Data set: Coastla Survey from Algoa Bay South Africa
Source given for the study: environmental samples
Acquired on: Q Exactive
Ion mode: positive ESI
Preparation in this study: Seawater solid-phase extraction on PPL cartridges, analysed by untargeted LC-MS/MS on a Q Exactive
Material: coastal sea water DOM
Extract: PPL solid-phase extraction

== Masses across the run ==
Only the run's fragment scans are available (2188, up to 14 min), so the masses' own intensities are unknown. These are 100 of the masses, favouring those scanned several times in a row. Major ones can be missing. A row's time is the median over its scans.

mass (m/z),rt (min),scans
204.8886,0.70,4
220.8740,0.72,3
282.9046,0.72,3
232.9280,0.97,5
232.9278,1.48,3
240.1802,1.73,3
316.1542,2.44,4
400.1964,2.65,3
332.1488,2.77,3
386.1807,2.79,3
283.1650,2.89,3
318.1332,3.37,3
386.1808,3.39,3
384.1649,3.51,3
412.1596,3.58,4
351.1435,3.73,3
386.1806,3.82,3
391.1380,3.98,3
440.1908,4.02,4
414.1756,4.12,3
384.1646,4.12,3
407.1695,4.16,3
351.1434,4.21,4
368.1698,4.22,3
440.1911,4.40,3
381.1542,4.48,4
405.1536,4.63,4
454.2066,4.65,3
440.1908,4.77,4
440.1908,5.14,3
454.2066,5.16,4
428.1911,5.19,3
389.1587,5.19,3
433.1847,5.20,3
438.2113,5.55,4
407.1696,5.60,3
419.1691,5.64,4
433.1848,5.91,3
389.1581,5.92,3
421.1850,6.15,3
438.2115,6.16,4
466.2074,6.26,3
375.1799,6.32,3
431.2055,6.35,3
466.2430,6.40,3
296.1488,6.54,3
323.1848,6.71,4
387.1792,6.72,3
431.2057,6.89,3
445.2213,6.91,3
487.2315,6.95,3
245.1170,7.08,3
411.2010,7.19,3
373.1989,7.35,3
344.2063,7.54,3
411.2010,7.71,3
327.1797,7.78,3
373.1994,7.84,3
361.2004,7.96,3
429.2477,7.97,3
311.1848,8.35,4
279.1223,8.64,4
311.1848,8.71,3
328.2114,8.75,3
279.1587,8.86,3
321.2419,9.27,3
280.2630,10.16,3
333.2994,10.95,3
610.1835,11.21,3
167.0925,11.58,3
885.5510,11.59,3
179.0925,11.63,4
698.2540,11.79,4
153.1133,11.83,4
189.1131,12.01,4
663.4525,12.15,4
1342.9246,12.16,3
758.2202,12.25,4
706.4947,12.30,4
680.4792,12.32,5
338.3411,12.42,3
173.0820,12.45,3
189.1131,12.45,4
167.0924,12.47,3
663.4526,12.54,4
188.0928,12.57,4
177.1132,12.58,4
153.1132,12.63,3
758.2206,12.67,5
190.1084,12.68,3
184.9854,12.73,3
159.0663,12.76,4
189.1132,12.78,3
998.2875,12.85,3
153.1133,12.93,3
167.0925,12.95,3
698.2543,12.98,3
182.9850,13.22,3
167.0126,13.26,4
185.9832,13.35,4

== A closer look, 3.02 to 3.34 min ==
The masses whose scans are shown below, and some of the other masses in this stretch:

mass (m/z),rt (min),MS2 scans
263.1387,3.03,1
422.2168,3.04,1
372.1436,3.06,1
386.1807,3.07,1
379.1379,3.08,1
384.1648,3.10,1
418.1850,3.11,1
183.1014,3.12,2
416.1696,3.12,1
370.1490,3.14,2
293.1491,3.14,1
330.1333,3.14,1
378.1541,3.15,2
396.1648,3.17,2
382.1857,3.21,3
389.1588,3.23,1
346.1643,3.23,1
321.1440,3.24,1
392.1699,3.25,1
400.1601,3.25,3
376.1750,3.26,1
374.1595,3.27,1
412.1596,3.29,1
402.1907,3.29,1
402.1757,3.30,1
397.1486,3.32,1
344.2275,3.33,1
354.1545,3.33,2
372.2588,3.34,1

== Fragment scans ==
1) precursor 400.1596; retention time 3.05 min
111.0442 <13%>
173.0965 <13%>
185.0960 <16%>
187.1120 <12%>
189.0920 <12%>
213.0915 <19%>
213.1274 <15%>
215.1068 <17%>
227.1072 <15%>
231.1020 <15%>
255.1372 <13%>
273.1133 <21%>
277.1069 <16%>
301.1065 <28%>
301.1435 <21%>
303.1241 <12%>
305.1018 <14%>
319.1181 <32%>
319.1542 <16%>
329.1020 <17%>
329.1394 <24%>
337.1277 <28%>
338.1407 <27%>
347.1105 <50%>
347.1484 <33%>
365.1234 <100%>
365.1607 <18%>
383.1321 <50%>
Ion C18H26NO9+, likely [M+NH4]+ of C18H22O9; structure open.
Fragment ions: 111.0442: C6H7O2+; 173.0965: C12H13O+; 185.0960: C13H13O+; 187.1120: C13H15O+; 189.0920: C12H13O2+; 213.0915: C14H13O2+; 213.1274: C15H17O+; 215.1068: C14H15O2+; 227.1072: C15H15O2+; 231.1020: C14H15O3+; 273.1133: C16H17O4+; 277.1069: C15H17O5+; 303.1241: C17H19O5+; 305.1018: C16H17O6+; 319.1181: C17H19O6+; 329.1020: C18H17O6+; 337.1277: C17H21O7+ (loss of CH5NO2); 365.1234: C18H21O8+ (loss of H2O + NH3)

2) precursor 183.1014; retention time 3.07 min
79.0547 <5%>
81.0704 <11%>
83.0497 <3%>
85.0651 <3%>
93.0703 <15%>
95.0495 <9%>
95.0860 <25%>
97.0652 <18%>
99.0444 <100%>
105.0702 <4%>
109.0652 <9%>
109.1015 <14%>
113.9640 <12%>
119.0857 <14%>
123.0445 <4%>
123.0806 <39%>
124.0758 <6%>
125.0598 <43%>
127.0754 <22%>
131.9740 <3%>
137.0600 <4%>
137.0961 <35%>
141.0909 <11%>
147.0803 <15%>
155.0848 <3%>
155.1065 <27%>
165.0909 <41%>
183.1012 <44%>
Composition C10H15O3+; not identified further.
Fragment ions: 79.0547: C6H7+; 81.0704: C6H9+; 93.0703: C7H9+ (loss of C3H6O3); 95.0495: C6H7O+ (loss of C4H8O2); 95.0860: C7H11+ (loss of C3H4O3); 97.0652: C6H9O+ (loss of C4H6O2); 99.0444: C5H7O2+ (loss of C5H8O); 109.0652: C7H9O+ (loss of C3H6O2); 109.1015: C8H13+ (loss of C2H2O3); 119.0857: C9H11+ (loss of CH2O2 + H2O); 123.0806: C8H11O+ (loss of C2H4O2); 125.0598: C7H9O2+ (loss of C3H6O); 127.0754: C7H11O2+ (loss of C3H4O); 137.0961: C9H13O+ (loss of CH2O2); 141.0909: C8H13O2+ (loss of C2H2O); 147.0803: C10H11O+ (loss of 2 H2O); 155.1065: C9H15O2+ (loss of CO); 165.0909: C10H13O2+ (loss of H2O); 183.1012: precursor

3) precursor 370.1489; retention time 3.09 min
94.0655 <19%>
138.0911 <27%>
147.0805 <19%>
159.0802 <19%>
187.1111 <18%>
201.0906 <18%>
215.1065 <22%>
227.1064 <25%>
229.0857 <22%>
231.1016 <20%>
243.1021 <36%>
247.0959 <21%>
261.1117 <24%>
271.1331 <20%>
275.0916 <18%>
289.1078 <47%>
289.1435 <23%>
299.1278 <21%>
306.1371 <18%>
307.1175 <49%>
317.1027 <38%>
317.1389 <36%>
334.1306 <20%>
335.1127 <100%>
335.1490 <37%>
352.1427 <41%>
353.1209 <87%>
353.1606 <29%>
Composition C17H24NO8+; not identified further.
Fragment ions: 147.0805: C10H11O+; 159.0802: C11H11O+; 187.1111: C13H15O+; 201.0906: C13H13O2+; 215.1065: C14H15O2+; 227.1064: C15H15O2+; 229.0857: C14H13O3+; 231.1016: C14H15O3+; 243.1021: C15H15O3+; 247.0959: C14H15O4+; 261.1117: C15H17O4+; 275.0916: C15H15O5+; 289.1078: C16H17O5+; 307.1175: C16H19O6+ (loss of CH5NO2); 317.1027: C17H17O6+ (loss of 2 H2O + NH3); 335.1127: C17H19O7+ (loss of H2O + NH3)

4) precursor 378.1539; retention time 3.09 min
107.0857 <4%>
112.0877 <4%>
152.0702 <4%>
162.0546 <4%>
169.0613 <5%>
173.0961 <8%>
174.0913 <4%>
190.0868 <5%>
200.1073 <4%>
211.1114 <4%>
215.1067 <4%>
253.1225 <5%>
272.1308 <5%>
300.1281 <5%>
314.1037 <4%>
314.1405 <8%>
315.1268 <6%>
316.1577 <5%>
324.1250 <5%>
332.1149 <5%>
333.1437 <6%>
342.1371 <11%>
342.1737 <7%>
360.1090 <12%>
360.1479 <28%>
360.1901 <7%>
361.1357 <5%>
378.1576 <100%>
By mass alone: 169.0613 C7H9N2O3+, 107.0857 C8H11+. No confident formula. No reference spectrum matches.

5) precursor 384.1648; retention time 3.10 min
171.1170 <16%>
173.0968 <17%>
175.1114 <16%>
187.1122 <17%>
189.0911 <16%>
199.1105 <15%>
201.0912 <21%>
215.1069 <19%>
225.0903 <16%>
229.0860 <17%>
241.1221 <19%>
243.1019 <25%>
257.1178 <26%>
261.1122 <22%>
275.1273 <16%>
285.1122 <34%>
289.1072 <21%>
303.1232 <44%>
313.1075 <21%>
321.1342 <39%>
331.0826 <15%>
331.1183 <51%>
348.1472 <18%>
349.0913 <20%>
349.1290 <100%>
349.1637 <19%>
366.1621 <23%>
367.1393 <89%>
Composition C18H26NO8+; not identified further.
Fragment ions: 171.1170: C13H15+; 173.0968: C12H13O+; 175.1114: C12H15O+; 187.1122: C13H15O+; 189.0911: C12H13O2+; 201.0912: C13H13O2+; 215.1069: C14H15O2+; 241.1221: C16H17O2+; 243.1019: C15H15O3+; 257.1178: C16H17O3+; 261.1122: C15H17O4+; 275.1273: C16H19O4+; 285.1122: C17H17O4+; 289.1072: C16H17O5+; 303.1232: C17H19O5+; 313.1075: C18H17O5+; 321.1342: C17H21O6+ (loss of CH5NO2); 331.1183: C18H19O6+ (loss of 2 H2O + NH3); 349.1290: C18H21O7+ (loss of H2O + NH3); 367.1393: C18H23O8+ (loss of NH3)

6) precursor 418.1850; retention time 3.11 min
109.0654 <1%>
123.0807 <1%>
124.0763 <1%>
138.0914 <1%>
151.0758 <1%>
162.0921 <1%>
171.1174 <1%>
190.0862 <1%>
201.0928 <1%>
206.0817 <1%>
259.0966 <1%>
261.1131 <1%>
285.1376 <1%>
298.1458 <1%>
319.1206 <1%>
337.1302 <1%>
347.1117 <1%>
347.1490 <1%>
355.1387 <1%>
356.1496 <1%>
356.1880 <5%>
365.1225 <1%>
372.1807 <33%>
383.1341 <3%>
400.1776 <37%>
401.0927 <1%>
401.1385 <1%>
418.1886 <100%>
Ion C22H28NO7+, likely [M+H]+ of C22H27NO7; structure open.

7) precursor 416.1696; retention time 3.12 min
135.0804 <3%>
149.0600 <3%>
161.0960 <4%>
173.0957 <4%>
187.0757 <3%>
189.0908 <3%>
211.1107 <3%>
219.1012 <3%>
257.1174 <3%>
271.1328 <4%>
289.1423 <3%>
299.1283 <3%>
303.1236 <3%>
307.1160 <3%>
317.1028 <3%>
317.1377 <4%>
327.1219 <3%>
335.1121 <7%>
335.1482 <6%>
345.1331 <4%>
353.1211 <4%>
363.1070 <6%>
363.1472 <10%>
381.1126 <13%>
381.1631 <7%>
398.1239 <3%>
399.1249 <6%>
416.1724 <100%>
By mass alone: 161.0960 C11H13O+. No confident formula. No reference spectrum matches.

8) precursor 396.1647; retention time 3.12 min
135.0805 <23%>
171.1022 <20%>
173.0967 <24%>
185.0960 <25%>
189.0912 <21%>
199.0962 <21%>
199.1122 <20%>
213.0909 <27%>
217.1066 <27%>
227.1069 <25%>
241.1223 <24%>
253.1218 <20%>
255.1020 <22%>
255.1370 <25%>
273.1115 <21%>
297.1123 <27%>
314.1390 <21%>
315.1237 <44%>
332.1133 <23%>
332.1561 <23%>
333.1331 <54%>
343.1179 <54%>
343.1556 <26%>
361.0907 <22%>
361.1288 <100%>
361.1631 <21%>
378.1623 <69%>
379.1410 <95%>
Neutral losses: H2O + NH3 to 361.1288. By mass alone: 171.1022 C9H15O3+. No confident formula. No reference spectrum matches.

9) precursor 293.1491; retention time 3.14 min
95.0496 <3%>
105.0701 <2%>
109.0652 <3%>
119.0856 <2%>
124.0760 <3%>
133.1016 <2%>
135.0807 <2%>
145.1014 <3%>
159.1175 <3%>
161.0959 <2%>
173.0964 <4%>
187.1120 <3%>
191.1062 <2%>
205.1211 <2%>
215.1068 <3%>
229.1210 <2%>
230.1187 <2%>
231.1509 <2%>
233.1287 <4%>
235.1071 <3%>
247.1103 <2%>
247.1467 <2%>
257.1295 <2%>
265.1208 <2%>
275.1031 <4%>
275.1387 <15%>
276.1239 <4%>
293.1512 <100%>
Composition C15H21N2O4+; not identified further.
Fragment ions: 95.0496: C6H7O+; 105.0701: C8H9+; 109.0652: C7H9O+; 119.0856: C9H11+; 124.0760: C7H10NO+; 159.1175: C12H15+; 161.0959: C11H13O+; 173.0964: C12H13O+; 187.1120: C13H15O+; 191.1062: C12H15O2+; 215.1068: C14H15O2+ (loss of CH6N2O2); 230.1187: C14H16NO2+ (loss of CH5NO2); 233.1287: C13H17N2O2+ (loss of C2H4O2); 235.1071: C12H15N2O3+ (loss of C3H6O); 257.1295: C15H17N2O2+ (loss of 2 H2O); 275.1387: C15H19N2O3+ (loss of H2O); 276.1239: C15H18NO4+ (loss of NH3); 293.1512: precursor
Chance of each structure for C15H20N2O4 [M+H]+: Epiderstatin, CC1CC(C)C(O)=NC1=CC(=O)CC1CC(=O)N=C(O)C1, p=20%; CC1CC2OC(=O)C3(CCN=N3)C2CC2(C)OC(=O)CC12 (in silico), p=8%; Bripiodionen, CC(C)C1OC(=C2C(=O)C(CC(N)=O)N=C2O)C=CC1C, p=3%; none of these, p=69%

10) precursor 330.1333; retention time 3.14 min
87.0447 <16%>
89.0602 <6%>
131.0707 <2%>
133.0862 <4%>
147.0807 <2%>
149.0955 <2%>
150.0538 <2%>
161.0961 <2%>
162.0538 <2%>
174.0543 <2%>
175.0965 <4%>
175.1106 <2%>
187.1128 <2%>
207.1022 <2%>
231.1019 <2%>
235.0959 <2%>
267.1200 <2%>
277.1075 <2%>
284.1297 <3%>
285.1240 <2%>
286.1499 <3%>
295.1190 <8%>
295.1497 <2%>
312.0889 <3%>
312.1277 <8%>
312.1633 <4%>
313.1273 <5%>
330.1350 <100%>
Tentative composition C18H20NO5+.
Fragment ions: 87.0447: C4H7O2+; 131.0707: C6H11O3+; 147.0807: C10H11O+; 149.0955: C10H13O+; 161.0961: C11H13O+; 174.0543: C10H8NO2+; 175.0965: C8H15O4+; 187.1128: C13H15O+; 207.1022: C12H15O3+; 231.1019: C14H15O3+ (loss of C4H5NO2); 235.0959: C13H15O4+ (loss of C5H5NO); 277.1075: C15H17O5+ (loss of C3H3N); 330.1350: precursor

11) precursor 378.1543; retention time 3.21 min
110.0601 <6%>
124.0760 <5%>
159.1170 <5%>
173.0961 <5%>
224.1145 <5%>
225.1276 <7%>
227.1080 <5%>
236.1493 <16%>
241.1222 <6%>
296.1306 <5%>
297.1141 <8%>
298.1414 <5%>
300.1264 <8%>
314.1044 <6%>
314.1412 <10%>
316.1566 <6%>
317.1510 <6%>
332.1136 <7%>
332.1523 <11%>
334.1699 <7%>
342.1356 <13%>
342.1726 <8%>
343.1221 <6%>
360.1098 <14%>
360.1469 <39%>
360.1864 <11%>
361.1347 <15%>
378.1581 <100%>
Neutral losses: C2H6O to 332.1136. By mass alone: 159.1170 C12H15+, 124.0760 C7H10NO+, 110.0601 C6H8NO+. No confident formula. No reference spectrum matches.

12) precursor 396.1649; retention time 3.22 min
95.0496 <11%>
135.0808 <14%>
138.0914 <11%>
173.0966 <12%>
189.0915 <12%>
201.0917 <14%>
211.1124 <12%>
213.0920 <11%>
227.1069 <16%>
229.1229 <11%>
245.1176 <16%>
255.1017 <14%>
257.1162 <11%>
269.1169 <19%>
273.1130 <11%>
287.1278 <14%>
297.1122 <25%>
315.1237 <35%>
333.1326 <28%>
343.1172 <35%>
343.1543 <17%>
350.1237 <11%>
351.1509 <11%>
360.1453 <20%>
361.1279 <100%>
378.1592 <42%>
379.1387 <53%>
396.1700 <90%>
Neutral losses: NH3 to 379.1387, H2O + NH3 to 361.1279, 2 H2O to 360.1453, C2H6O to 350.1237. By mass alone: 138.0914 C8H12NO+, 95.0496 C6H7O+. No confident formula. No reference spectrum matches.

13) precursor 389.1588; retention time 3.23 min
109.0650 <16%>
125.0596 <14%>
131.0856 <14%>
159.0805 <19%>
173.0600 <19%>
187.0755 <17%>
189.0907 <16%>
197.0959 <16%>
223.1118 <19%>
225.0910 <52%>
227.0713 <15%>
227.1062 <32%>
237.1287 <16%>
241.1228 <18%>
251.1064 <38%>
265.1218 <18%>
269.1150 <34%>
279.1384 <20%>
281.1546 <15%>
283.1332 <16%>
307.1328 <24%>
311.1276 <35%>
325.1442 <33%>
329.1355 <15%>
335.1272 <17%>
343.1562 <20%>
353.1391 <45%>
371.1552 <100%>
Neutral losses: 2 H2O to 353.1391, 3 H2O to 335.1272, CH2O2 + H2O to 325.1442, C6H10O5 to 227.1062. By mass alone: 131.0856 C10H11+, 125.0596 C7H9O2+, 109.0650 C7H9O+. No confident formula. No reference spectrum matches.

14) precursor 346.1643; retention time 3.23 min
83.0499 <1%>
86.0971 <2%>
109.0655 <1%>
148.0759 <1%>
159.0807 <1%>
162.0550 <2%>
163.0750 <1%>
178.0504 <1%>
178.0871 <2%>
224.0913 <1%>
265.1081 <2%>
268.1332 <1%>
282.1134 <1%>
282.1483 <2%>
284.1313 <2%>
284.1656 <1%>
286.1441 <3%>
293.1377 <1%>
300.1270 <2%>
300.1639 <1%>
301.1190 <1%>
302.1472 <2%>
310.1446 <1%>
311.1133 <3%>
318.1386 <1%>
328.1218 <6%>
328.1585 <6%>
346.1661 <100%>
Composition C19H24NO5+; not identified further.
Fragment ions: 83.0499: C5H7O+; 86.0971: C5H12N+; 109.0655: C7H9O+; 148.0759: C9H10NO+; 159.0807: C11H11O+; 162.0550: C9H8NO2+; 163.0750: C10H11O2+; 178.0504: C9H8NO3+; 178.0871: C10H12NO2+; 224.0913: C11H14NO4+; 265.1081: C14H17O5+ (loss of C5H7N); 268.1332: C17H18NO2+ (loss of C2H6O3); 282.1134: C17H16NO3+; 282.1483: C18H20NO2+ (loss of CH2O2 + H2O); 284.1656: C18H22NO2+ (loss of CH2O3); 286.1441: C17H20NO3+ (loss of C2H4O2); 310.1446: C19H20NO3+ (loss of 2 H2O); 346.1661: precursor
Chance of each structure for C19H23NO5 [M+H]+: Semorphone, COCCN1CCC23c4c5ccc(O)c4OC2C(=O)CCC3(O)C1C5, p=10%; CC(=O)Oc1ccc2c3c1OC1C(O)CCC4(O)C(C2)N(C)CCC314, p=6%; CCC1C(O)OC=C2C(=O)N3CCc4cc(OC)c(O)cc4C3CC21, p=4%; none of these, p=80%

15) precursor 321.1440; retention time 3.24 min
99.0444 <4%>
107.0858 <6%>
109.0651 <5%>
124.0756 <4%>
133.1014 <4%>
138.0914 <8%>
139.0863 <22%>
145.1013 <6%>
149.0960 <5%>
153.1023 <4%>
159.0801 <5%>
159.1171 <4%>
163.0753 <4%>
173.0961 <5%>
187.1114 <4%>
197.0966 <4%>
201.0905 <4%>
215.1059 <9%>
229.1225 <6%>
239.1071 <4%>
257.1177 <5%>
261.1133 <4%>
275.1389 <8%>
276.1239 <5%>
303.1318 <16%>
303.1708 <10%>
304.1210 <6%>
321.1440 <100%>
Composition C16H21N2O5+; not identified further. A better scan would help confirm this.
Fragment ions: 99.0444: C5H7O2+; 107.0858: C8H11+; 109.0651: C7H9O+; 124.0756: C7H10NO+; 138.0914: C8H12NO+; 139.0863: C7H11N2O+; 149.0960: C10H13O+; 153.1023: C8H13N2O+; 159.0801: C11H11O+; 159.1171: C12H15+; 163.0753: C10H11O2+; 173.0961: C12H13O+; 187.1114: C13H15O+; 197.0966: C14H13O+; 201.0905: C13H13O2+; 229.1225: C15H17O2+ (loss of CH4N2O3); 261.1133: C15H17O4+ (loss of CH4N2O); 275.1389: C15H19N2O3+ (loss of CH2O2); 276.1239: C15H18NO4+ (loss of CH3NO); 321.1440: precursor

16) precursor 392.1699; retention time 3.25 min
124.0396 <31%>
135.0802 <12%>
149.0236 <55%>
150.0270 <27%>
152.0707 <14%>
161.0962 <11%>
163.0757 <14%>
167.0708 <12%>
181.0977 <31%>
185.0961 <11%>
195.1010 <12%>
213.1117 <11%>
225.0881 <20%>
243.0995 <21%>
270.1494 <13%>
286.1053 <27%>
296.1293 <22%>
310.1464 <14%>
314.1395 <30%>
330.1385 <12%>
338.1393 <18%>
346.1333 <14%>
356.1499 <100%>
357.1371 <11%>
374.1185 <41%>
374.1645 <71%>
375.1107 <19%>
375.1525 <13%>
Neutral losses: 2 H2O to 356.1499, 3 H2O to 338.1393. By mass alone: 167.0708 C9H11O3+, 152.0707 C8H10NO2+, 124.0396 C6H6NO2+. No confident formula. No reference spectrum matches.

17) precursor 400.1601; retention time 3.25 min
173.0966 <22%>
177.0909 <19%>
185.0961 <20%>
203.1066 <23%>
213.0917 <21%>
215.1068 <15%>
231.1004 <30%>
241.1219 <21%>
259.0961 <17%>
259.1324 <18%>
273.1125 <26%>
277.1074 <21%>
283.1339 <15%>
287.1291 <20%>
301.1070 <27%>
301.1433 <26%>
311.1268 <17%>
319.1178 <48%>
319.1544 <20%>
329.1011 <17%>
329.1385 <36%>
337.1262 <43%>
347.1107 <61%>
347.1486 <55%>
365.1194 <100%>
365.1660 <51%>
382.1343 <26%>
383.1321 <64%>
No confident formula. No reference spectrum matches.

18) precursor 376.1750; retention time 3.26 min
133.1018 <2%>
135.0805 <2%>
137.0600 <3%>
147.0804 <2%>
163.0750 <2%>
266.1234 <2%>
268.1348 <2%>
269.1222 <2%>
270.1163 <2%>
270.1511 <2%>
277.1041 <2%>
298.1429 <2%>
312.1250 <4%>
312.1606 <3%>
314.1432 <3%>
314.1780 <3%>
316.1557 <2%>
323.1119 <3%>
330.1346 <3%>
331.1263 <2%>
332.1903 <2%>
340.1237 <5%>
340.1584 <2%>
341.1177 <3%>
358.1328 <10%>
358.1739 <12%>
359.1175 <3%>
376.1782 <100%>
Tentative composition C20H26NO6+.

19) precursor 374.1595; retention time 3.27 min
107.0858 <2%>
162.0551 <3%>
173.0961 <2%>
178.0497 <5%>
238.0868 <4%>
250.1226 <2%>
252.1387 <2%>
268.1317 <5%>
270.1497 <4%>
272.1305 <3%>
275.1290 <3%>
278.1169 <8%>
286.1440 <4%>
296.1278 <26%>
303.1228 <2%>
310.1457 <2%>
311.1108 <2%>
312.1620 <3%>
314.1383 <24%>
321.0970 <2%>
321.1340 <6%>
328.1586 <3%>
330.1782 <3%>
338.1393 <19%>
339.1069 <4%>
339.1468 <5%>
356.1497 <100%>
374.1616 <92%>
Composition C20H24NO6+; not identified further.
Fragment ions: 178.0497: C9H8NO3+; 296.1278: C18H18NO3+ (loss of C2H6O3); 314.1383: C18H20NO4+ (loss of C2H4O2); 321.1340: C17H21O6+ (loss of C3H3N); 338.1393: C20H20NO4+ (loss of 2 H2O); 356.1497: C20H22NO5+ (loss of H2O); 374.1616: precursor

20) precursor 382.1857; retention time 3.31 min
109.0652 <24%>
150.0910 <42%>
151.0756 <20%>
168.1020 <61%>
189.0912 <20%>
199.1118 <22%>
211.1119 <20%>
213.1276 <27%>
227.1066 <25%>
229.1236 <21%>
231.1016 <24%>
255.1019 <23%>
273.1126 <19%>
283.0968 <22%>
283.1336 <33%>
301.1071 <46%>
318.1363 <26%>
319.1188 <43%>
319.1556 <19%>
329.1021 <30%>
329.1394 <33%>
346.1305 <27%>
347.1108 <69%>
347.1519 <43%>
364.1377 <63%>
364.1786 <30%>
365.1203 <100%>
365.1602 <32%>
Neutral losses: NH3 to 365.1602. By mass alone: 151.0756 C9H11O2+, 109.0652 C7H9O+. No confident formula. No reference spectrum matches.

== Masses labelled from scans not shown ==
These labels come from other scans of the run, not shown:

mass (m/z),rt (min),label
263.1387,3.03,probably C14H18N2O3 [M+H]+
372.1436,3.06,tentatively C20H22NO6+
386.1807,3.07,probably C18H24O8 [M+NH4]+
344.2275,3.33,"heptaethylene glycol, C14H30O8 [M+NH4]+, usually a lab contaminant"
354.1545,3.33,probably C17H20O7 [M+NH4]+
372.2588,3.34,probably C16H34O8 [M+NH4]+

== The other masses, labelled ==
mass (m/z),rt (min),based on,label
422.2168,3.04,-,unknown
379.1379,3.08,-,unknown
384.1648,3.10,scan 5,C18H26NO8+
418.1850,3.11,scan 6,probably C22H27NO7 [M+H]+
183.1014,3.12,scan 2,C10H15O3+
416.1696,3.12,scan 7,unknown
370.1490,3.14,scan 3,C17H24NO8+
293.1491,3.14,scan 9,C15H21N2O4+
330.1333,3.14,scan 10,tentatively C18H20NO5+
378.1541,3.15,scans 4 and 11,unknown
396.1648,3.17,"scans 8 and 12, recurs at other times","unknown (perhaps background, or a peak's tail)"
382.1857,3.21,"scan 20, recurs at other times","unknown (perhaps background, or a peak's tail)"
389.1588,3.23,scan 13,unknown
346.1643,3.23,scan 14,C19H24NO5+
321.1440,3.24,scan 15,probably C16H21N2O5+
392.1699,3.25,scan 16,unknown
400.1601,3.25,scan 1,probably C18H22O9 [M+NH4]+
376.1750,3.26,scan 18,tentatively C20H26NO6+
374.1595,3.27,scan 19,C20H24NO6+
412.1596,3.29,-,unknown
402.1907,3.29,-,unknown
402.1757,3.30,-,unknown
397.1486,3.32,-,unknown